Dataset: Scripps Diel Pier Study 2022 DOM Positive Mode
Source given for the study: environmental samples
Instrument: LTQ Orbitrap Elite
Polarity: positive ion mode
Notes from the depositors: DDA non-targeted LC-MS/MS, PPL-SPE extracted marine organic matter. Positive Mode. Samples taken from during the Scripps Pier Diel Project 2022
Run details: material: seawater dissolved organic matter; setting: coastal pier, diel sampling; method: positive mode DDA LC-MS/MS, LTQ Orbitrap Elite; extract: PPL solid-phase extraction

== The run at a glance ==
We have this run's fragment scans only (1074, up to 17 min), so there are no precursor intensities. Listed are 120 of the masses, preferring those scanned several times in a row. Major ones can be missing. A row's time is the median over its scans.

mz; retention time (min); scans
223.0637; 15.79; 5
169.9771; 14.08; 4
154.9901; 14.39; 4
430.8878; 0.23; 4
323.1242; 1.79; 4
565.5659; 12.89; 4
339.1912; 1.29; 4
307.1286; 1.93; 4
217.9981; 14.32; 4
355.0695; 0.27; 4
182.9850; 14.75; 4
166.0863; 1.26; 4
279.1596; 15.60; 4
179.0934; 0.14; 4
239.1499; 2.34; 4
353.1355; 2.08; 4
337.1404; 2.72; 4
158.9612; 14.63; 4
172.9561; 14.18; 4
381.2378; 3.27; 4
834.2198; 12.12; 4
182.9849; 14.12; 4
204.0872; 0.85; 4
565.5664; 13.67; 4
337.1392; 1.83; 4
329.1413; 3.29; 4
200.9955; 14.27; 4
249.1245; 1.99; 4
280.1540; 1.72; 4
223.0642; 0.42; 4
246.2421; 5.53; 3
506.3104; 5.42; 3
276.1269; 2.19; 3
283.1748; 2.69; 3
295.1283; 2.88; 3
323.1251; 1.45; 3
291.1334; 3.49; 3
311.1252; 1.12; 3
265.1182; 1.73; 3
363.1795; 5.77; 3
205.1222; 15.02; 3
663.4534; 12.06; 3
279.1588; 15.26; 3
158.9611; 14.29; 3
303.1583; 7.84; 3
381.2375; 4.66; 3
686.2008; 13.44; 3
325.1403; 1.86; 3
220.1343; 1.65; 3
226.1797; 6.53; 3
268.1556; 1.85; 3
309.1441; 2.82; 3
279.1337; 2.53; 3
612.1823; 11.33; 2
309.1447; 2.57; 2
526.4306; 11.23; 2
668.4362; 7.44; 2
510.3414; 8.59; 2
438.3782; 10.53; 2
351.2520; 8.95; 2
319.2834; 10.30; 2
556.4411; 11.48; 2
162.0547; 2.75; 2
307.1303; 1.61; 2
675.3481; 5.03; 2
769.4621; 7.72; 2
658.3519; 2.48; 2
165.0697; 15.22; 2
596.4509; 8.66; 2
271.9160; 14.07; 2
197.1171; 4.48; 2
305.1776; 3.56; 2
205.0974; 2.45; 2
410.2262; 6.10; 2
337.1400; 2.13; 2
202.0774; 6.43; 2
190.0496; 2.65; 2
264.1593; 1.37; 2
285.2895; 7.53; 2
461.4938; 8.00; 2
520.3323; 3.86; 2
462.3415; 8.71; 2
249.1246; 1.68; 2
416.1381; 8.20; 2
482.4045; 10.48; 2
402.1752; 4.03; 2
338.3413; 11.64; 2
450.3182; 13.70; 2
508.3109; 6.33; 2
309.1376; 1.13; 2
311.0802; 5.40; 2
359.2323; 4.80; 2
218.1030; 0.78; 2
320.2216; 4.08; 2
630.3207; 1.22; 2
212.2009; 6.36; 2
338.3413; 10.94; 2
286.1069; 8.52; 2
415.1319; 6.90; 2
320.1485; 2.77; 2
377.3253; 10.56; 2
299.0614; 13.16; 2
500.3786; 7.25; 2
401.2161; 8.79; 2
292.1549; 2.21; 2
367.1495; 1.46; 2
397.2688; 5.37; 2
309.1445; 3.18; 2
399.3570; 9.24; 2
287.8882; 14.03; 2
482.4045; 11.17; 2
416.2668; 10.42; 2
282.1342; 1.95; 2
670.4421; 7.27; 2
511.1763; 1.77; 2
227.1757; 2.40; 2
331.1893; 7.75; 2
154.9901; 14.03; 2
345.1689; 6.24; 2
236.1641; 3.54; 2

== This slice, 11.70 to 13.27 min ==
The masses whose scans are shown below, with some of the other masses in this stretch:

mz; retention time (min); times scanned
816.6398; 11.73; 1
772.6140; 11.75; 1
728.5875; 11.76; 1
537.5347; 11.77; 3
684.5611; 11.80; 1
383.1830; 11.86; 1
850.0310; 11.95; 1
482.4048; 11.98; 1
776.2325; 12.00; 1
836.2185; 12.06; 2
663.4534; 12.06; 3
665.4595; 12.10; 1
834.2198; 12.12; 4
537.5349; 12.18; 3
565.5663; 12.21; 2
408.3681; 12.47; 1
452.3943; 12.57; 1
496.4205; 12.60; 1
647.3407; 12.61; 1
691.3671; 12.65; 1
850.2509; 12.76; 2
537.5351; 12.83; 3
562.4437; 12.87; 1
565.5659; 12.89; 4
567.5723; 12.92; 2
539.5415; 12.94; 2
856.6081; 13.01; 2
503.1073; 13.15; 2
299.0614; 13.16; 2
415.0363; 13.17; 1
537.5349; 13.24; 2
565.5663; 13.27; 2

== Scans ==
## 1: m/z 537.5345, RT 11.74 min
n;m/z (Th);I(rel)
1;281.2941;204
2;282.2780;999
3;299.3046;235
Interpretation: [M+H]+ of C34H68N2O2; probably N-[2-(hexadecanoylamino)ethyl]hexadecanamide, CCCCCCCCCCCCCCCC(=O)NCCNC(=O)CCCCCCCCCCCCCCC or a near isomer. Estimated probability 0.73. Class: Fatty Acyls.
Annotated peaks: 281.2941: C18H37N2+; 282.2780: C18H36NO+; 299.3046: C18H39N2O+

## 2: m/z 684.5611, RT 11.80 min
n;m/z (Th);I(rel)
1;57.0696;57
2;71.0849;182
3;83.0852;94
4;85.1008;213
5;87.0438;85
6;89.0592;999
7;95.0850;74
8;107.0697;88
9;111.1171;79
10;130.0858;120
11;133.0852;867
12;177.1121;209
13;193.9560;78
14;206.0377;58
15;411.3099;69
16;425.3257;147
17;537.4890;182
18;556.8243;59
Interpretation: [M+NH4]+ of C36H74O10; a weak lead is CCCCCCCCCCCCCCCCCCOCCOCCOCCOCCOCCOCCOCCOCCOCCO or something close to it. Estimated probability 0.68. Class: Organooxygen compounds.
Annotated peaks: 57.0696: C4H9+; 71.0849: C5H11+; 83.0852: C6H11+; 85.1008: C6H13+; 87.0438: C4H7O2+; 95.0850: C7H11+; 107.0697: C4H11O3+; 111.1171: C8H15+

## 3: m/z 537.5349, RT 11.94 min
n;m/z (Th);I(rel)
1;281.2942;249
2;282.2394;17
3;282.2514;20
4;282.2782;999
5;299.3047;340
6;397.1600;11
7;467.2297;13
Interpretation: [M+H]+ of C34H68N2O2; probably N-[2-(hexadecanoylamino)ethyl]hexadecanamide, CCCCCCCCCCCCCCCC(=O)NCCNC(=O)CCCCCCCCCCCCCCC or a near isomer. Estimated probability 0.73. Class: Fatty Acyls.
Annotated peaks: 281.2942: C18H37N2+; 282.2782: C18H36NO+; 299.3047: C18H39N2O+

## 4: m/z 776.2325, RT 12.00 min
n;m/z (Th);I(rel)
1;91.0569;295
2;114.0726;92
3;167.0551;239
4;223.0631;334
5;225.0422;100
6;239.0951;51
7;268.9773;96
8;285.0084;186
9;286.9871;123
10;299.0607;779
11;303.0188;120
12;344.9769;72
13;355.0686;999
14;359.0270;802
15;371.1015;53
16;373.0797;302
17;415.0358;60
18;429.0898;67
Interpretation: Likely siloxane background ion. Estimated probability 0.95.

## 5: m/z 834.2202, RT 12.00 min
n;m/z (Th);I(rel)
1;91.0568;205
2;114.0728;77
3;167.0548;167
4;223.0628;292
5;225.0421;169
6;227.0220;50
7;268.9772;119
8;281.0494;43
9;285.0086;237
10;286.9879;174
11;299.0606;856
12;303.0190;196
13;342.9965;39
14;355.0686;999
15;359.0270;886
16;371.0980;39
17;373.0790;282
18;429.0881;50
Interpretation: Likely siloxane background ion. Estimated probability 0.95.

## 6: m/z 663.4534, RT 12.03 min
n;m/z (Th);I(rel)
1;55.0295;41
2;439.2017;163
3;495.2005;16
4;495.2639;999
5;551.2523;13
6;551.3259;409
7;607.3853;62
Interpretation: [M+H]+ of C42H63O4P, probably Tris(2,4-di-tert-butylphenyl)phosphate, CC(C)(C)c1ccc(OP(=O)(Oc2ccc(C(C)(C)C)cc2C(C)(C)C)Oc2ccc(C(C)(C)C)cc2C(C)(C)C)c(C(C)(C)C)c1. Estimated probability 0.80. Class: Organic phosphoric acids and derivatives.
Annotated peaks: 439.2017: C26H32O4P+; 495.2639: C30H40O4P+ (C12H24 lost); 551.3259: C34H48O4P+ (C8H16 lost); 607.3853: C38H56O4P+ (C4H8 lost)
Structure candidates for C42H63O4P [M+H]+, most likely first: 0.80 Tris(2,4-di-tert-butylphenyl)phosphate, CC(C)(C)c1ccc(OP(=O)(Oc2ccc(C(C)(C)C)cc2C(C)(C)C)Oc2ccc(C(C)(C)C)cc2C(C)(C)C)c(C(C)(C)C)c1; 0.04 tris(3,5-ditert-butylphenyl) phosphate, CC(C)(C)c1cc(OP(=O)(Oc2cc(C(C)(C)C)cc(C(C)(C)C)c2)Oc2cc(C(C)(C)C)cc(C(C)(C)C)c2)cc(C(C)(C)C)c1; 0.16 other

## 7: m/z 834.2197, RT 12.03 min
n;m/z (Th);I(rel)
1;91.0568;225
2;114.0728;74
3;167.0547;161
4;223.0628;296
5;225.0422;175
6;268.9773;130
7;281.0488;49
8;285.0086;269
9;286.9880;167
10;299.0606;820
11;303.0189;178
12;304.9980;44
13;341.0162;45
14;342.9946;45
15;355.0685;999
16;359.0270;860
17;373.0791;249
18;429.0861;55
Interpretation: Likely siloxane background ion. Estimated probability 0.95.

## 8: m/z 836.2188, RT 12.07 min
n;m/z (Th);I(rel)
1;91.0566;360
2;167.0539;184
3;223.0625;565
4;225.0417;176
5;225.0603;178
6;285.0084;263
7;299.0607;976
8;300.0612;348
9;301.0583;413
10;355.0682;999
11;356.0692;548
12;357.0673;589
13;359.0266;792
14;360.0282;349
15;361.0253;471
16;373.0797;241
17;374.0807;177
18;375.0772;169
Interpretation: Likely siloxane background ion. Estimated probability 0.95.

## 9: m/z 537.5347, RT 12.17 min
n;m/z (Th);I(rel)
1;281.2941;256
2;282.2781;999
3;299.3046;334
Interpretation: [M+H]+ of C34H68N2O2; probably N-[2-(hexadecanoylamino)ethyl]hexadecanamide, CCCCCCCCCCCCCCCC(=O)NCCNC(=O)CCCCCCCCCCCCCCC or a near isomer. Estimated probability 0.73. Class: Fatty Acyls.
Annotated peaks: 281.2941: C18H37N2+; 282.2781: C18H36NO+; 299.3046: C18H39N2O+

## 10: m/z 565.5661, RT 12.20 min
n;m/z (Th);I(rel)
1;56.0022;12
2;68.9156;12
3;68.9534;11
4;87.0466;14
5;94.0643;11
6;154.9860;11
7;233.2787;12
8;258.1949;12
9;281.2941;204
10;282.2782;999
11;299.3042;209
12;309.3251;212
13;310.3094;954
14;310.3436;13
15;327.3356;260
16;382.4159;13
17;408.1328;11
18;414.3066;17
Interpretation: [M+H]+ of C36H72N2O2; probably N-[2-(hexadecanoylamino)ethyl]octadecanamide, CCCCCCCCCCCCCCCCCC(=O)NCCNC(=O)CCCCCCCCCCCCCCC or a near isomer. Estimated probability 0.73. Class: Fatty Acyls.
Annotated peaks: 281.2941: C18H37N2+; 282.2782: C18H36NO+; 299.3042: C18H39N2O+; 309.3251: C20H41N2+; 310.3094: C20H40NO+; 327.3356: C20H43N2O+

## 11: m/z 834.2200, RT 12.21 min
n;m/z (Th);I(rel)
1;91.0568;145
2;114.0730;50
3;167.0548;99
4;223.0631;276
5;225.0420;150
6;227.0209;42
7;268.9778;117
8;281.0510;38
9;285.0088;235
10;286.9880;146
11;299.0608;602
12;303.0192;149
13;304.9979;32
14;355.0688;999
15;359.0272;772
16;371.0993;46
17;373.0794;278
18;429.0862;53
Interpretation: Likely siloxane background ion. Estimated probability 0.95.

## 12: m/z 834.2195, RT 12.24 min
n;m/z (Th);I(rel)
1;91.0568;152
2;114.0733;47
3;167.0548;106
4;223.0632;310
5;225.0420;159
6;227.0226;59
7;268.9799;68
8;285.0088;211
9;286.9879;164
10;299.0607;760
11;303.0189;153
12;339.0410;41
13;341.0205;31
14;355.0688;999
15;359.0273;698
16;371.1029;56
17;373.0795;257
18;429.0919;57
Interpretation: Likely siloxane background ion. Estimated probability 0.95.

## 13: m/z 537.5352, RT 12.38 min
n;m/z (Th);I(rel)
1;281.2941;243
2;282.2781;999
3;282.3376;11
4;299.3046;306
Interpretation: [M+H]+ of C34H68N2O2; probably N-[2-(hexadecanoylamino)ethyl]hexadecanamide, CCCCCCCCCCCCCCCC(=O)NCCNC(=O)CCCCCCCCCCCCCCC or a near isomer. Estimated probability 0.73. Class: Fatty Acyls.
Annotated peaks: 281.2941: C18H37N2+; 282.2781: C18H36NO+; 299.3046: C18H39N2O+

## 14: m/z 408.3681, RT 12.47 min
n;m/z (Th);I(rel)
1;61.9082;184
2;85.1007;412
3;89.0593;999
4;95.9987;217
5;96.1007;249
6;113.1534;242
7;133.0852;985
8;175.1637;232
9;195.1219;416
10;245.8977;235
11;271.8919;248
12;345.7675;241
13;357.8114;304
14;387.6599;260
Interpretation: Ion formula probably C22H50NO5+. Estimated probability 0.51.
Annotated peaks: 85.1007: C6H13+; 195.1219: C8H19O5+
Structure candidates for C22H46O5 [M+NH4]+, most likely first: 0.43 2-[2-[2-(2-tetradecoxyethoxy)ethoxy]ethoxy]ethanol, CCCCCCCCCCCCCCOCCOCCOCCOCCO; 0.57 other

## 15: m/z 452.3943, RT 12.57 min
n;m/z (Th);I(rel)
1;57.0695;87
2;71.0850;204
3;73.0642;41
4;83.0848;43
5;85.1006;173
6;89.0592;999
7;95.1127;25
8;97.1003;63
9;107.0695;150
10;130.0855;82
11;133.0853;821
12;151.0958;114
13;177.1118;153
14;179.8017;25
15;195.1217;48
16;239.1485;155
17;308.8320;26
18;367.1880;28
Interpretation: [M+NH4]+ of C24H50O6; a weak lead is CCCCCCCCCCCCCCOCCOCCOCCOCCOCCO or something close to it. Estimated probability 0.66. Class: Organooxygen compounds.
Annotated peaks: 57.0695: C4H9+; 71.0850: C5H11+; 73.0642: C4H9O+; 83.0848: C6H11+; 85.1006: C6H13+; 97.1003: C7H13+; 107.0695: C4H11O3+; 151.0958: C6H15O4+; 195.1217: C8H19O5+; 239.1485: C10H23O6+

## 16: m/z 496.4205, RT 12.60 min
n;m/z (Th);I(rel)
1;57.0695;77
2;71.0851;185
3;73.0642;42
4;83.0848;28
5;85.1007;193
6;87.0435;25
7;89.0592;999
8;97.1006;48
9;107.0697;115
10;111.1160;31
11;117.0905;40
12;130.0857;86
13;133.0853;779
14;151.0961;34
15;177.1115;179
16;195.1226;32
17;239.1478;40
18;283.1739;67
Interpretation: [M+NH4]+ of C26H54O7; a weak lead is 3,6,9,12,15,18-Hexaoxadotriacontan-1-ol, CCCCCCCCCCCCCCOCCOCCOCCOCCOCCOCCO or something close to it. Estimated probability 0.52. Class: Organooxygen compounds.
Annotated peaks: 57.0695: C4H9+; 71.0851: C5H11+; 73.0642: C4H9O+; 85.1007: C6H13+; 97.1006: C7H13+; 107.0697: C4H11O3+; 239.1478: C10H23O6+; 283.1739: C12H27O7+
Structure candidates for C26H54O7 [M+NH4]+, most likely first: 0.40 3,6,9,12,15,18-Hexaoxadotriacontan-1-ol, CCCCCCCCCCCCCCOCCOCCOCCOCCOCCOCCO; 0.60 other

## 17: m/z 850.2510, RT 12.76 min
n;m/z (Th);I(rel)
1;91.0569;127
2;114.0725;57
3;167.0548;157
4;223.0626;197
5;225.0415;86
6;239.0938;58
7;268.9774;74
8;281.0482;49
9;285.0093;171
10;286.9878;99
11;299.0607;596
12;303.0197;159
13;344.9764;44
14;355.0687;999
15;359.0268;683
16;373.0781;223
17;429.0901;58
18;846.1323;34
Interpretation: Likely siloxane background ion. Estimated probability 0.95.

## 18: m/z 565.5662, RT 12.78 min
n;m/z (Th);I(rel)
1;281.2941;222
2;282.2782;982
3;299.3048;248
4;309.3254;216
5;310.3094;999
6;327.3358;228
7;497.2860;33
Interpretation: [M+H]+ of C36H72N2O2; probably N-[2-(hexadecanoylamino)ethyl]octadecanamide, CCCCCCCCCCCCCCCCCC(=O)NCCNC(=O)CCCCCCCCCCCCCCC or a near isomer. Estimated probability 0.73. Class: Fatty Acyls.
Annotated peaks: 281.2941: C18H37N2+; 282.2782: C18H36NO+; 299.3048: C18H39N2O+; 309.3254: C20H41N2+; 310.3094: C20H40NO+; 327.3358: C20H43N2O+

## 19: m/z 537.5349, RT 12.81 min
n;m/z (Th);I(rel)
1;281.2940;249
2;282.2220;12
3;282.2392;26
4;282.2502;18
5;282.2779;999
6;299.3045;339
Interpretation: [M+H]+ of C34H68N2O2; probably N-[2-(hexadecanoylamino)ethyl]hexadecanamide, CCCCCCCCCCCCCCCC(=O)NCCNC(=O)CCCCCCCCCCCCCCC or a near isomer. Estimated probability 0.73. Class: Fatty Acyls.
Annotated peaks: 281.2940: C18H37N2+; 282.2779: C18H36NO+; 299.3045: C18H39N2O+

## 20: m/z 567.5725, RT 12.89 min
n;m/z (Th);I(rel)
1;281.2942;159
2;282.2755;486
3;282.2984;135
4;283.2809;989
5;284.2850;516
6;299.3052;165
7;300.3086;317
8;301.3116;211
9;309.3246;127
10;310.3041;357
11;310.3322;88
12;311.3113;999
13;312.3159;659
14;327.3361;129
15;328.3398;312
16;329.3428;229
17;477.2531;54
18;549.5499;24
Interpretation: The ion is C36H73N2O2+. What was isolated is the M+2 isotope of that ion.

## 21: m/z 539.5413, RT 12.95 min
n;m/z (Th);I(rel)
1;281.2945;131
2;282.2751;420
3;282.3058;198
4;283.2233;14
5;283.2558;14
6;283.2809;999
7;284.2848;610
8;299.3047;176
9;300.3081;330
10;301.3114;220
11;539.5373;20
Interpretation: Ion formula probably C34H69N2O2+. What was isolated is the M+2 isotope of that ion.

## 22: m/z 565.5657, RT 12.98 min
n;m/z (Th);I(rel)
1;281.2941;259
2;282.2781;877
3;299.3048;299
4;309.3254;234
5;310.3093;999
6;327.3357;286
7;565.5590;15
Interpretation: [M+H]+ of C36H72N2O2; probably N-[2-(hexadecanoylamino)ethyl]octadecanamide, CCCCCCCCCCCCCCCCCC(=O)NCCNC(=O)CCCCCCCCCCCCCCC or a near isomer. Estimated probability 0.73. Class: Fatty Acyls.
Annotated peaks: 281.2941: C18H37N2+; 282.2781: C18H36NO+; 299.3048: C18H39N2O+; 309.3254: C20H41N2+; 310.3093: C20H40NO+; 327.3357: C20H43N2O+; 565.5590: C36H73N2O2+ (precursor)

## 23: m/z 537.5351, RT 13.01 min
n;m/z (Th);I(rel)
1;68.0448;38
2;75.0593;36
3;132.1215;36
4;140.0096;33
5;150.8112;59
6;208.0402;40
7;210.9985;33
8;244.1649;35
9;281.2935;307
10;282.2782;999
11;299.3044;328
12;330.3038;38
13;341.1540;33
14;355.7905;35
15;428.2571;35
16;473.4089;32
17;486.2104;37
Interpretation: C34H69N2O2+; most likely C34H68N2O2 as [M+H]+. No structure assigned. This scan alone may not settle the call. Estimated probability 0.75.
Annotated peaks: 281.2935: C18H37N2+; 282.2782: C18H36NO+; 299.3044: C18H39N2O+
Structure candidates for C34H68N2O2 [M+H]+, most likely first: 0.35 N-[2-(hexadecanoylamino)ethyl]hexadecanamide, CCCCCCCCCCCCCCCC(=O)NCCNC(=O)CCCCCCCCCCCCCCC; 0.07 2-hexyl-N-[2-(2-hexyldecanoylamino)ethyl]decanamide, CCCCCCCCC(CCCCCC)C(=O)NCCNC(=O)C(CCCCCC)CCCCCCCC; 0.58 other

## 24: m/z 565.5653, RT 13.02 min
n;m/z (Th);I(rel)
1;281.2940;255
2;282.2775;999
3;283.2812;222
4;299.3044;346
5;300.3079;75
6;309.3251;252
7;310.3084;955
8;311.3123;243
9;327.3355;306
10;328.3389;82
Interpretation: [M+H]+ of C36H72N2O2; probably N-[2-(hexadecanoylamino)ethyl]octadecanamide, CCCCCCCCCCCCCCCCCC(=O)NCCNC(=O)CCCCCCCCCCCCCCC or a near isomer. Estimated probability 0.73. Class: Fatty Acyls.
Annotated peaks: 281.2940: C18H37N2+; 282.2775: C18H36NO+; 299.3044: C18H39N2O+; 309.3251: C20H41N2+; 310.3084: C20H40NO+; 327.3355: C20H43N2O+

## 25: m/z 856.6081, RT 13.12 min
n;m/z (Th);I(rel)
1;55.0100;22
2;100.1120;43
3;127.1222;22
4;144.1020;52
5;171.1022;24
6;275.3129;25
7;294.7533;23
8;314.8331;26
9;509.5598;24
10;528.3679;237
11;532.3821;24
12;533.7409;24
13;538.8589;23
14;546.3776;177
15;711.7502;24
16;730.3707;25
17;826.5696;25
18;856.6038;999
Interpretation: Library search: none. Formula: undetermined. Low-mass fragments fit 144.1020 C7H14NO2+, 127.1222 C7H15N2+, 100.1120 C6H14N+.

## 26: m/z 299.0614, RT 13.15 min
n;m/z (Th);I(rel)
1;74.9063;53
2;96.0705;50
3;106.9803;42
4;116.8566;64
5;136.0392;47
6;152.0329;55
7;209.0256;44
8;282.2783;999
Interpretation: Ion formula probably C12H16N2O3PS+.

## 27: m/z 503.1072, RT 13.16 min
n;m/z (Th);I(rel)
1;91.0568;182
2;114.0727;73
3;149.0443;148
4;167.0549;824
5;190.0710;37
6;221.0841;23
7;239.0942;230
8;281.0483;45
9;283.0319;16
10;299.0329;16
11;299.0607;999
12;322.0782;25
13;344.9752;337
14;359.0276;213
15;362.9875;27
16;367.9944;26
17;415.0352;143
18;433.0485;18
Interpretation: Likely siloxane background ion. Estimated probability 0.95.

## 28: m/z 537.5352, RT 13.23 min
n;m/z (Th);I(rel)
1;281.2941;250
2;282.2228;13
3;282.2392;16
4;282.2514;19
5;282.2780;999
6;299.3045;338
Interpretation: [M+H]+ of C34H68N2O2; probably N-[2-(hexadecanoylamino)ethyl]hexadecanamide, CCCCCCCCCCCCCCCC(=O)NCCNC(=O)CCCCCCCCCCCCCCC or a near isomer. Estimated probability 0.73. Class: Fatty Acyls.
Annotated peaks: 281.2941: C18H37N2+; 282.2780: C18H36NO+; 299.3045: C18H39N2O+

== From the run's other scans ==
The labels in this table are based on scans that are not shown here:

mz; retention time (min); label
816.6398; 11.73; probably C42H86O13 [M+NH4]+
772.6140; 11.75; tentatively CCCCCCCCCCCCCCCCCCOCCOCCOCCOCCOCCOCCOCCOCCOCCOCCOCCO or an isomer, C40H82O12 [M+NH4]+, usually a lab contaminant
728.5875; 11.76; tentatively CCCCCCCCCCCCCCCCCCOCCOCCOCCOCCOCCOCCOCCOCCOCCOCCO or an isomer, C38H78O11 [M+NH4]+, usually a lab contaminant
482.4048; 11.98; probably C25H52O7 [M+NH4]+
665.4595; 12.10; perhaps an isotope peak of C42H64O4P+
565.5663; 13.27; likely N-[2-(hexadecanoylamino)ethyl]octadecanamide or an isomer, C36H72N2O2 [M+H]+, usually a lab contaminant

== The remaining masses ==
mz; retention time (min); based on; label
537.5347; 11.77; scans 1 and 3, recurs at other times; likely N-[2-(hexadecanoylamino)ethyl]hexadecanamide or an isomer, C34H68N2O2 [M+H]+, usually a lab contaminant (perhaps background, or a peak's tail)
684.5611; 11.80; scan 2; tentatively CCCCCCCCCCCCCCCCCCOCCOCCOCCOCCOCCOCCOCCOCCOCCO or an isomer, C36H74O10 [M+NH4]+, usually a lab contaminant
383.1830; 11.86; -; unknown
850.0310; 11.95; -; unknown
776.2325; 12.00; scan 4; probably a siloxane background ion
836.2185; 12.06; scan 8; probably a siloxane background ion
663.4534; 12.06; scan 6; likely Tris(2,4-di-tert-butylphenyl)phosphate, C42H63O4P [M+H]+, usually a lab contaminant
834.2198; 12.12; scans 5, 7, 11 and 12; probably a siloxane background ion
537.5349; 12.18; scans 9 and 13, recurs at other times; likely N-[2-(hexadecanoylamino)ethyl]hexadecanamide or an isomer, C34H68N2O2 [M+H]+, usually a lab contaminant (perhaps background, or a peak's tail)
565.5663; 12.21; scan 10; likely N-[2-(hexadecanoylamino)ethyl]octadecanamide or an isomer, C36H72N2O2 [M+H]+, usually a lab contaminant
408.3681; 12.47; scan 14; tentatively C22H50NO5+
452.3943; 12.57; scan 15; tentatively CCCCCCCCCCCCCCOCCOCCOCCOCCOCCO or an isomer, C24H50O6 [M+NH4]+, usually a lab contaminant
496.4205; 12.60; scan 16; tentatively 3,6,9,12,15,18-Hexaoxadotriacontan-1-ol or an isomer, C26H54O7 [M+NH4]+, usually a lab contaminant
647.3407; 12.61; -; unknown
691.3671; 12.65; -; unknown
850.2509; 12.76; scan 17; probably a siloxane background ion
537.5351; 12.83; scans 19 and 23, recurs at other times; likely N-[2-(hexadecanoylamino)ethyl]hexadecanamide or an isomer, C34H68N2O2 [M+H]+, usually a lab contaminant (perhaps background, or a peak's tail)
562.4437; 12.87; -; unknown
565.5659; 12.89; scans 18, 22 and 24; likely N-[2-(hexadecanoylamino)ethyl]octadecanamide or an isomer, C36H72N2O2 [M+H]+, usually a lab contaminant
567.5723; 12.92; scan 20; perhaps an isotope peak of C36H73N2O2+
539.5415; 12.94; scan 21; perhaps an isotope peak of C34H69N2O2+
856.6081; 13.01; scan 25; unknown
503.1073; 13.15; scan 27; probably a siloxane background ion
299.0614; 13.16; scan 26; tentatively C12H16N2O3PS+
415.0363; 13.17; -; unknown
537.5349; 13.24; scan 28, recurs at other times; likely N-[2-(hexadecanoylamino)ethyl]hexadecanamide or an isomer, C34H68N2O2 [M+H]+, usually a lab contaminant (perhaps background, or a peak's tail)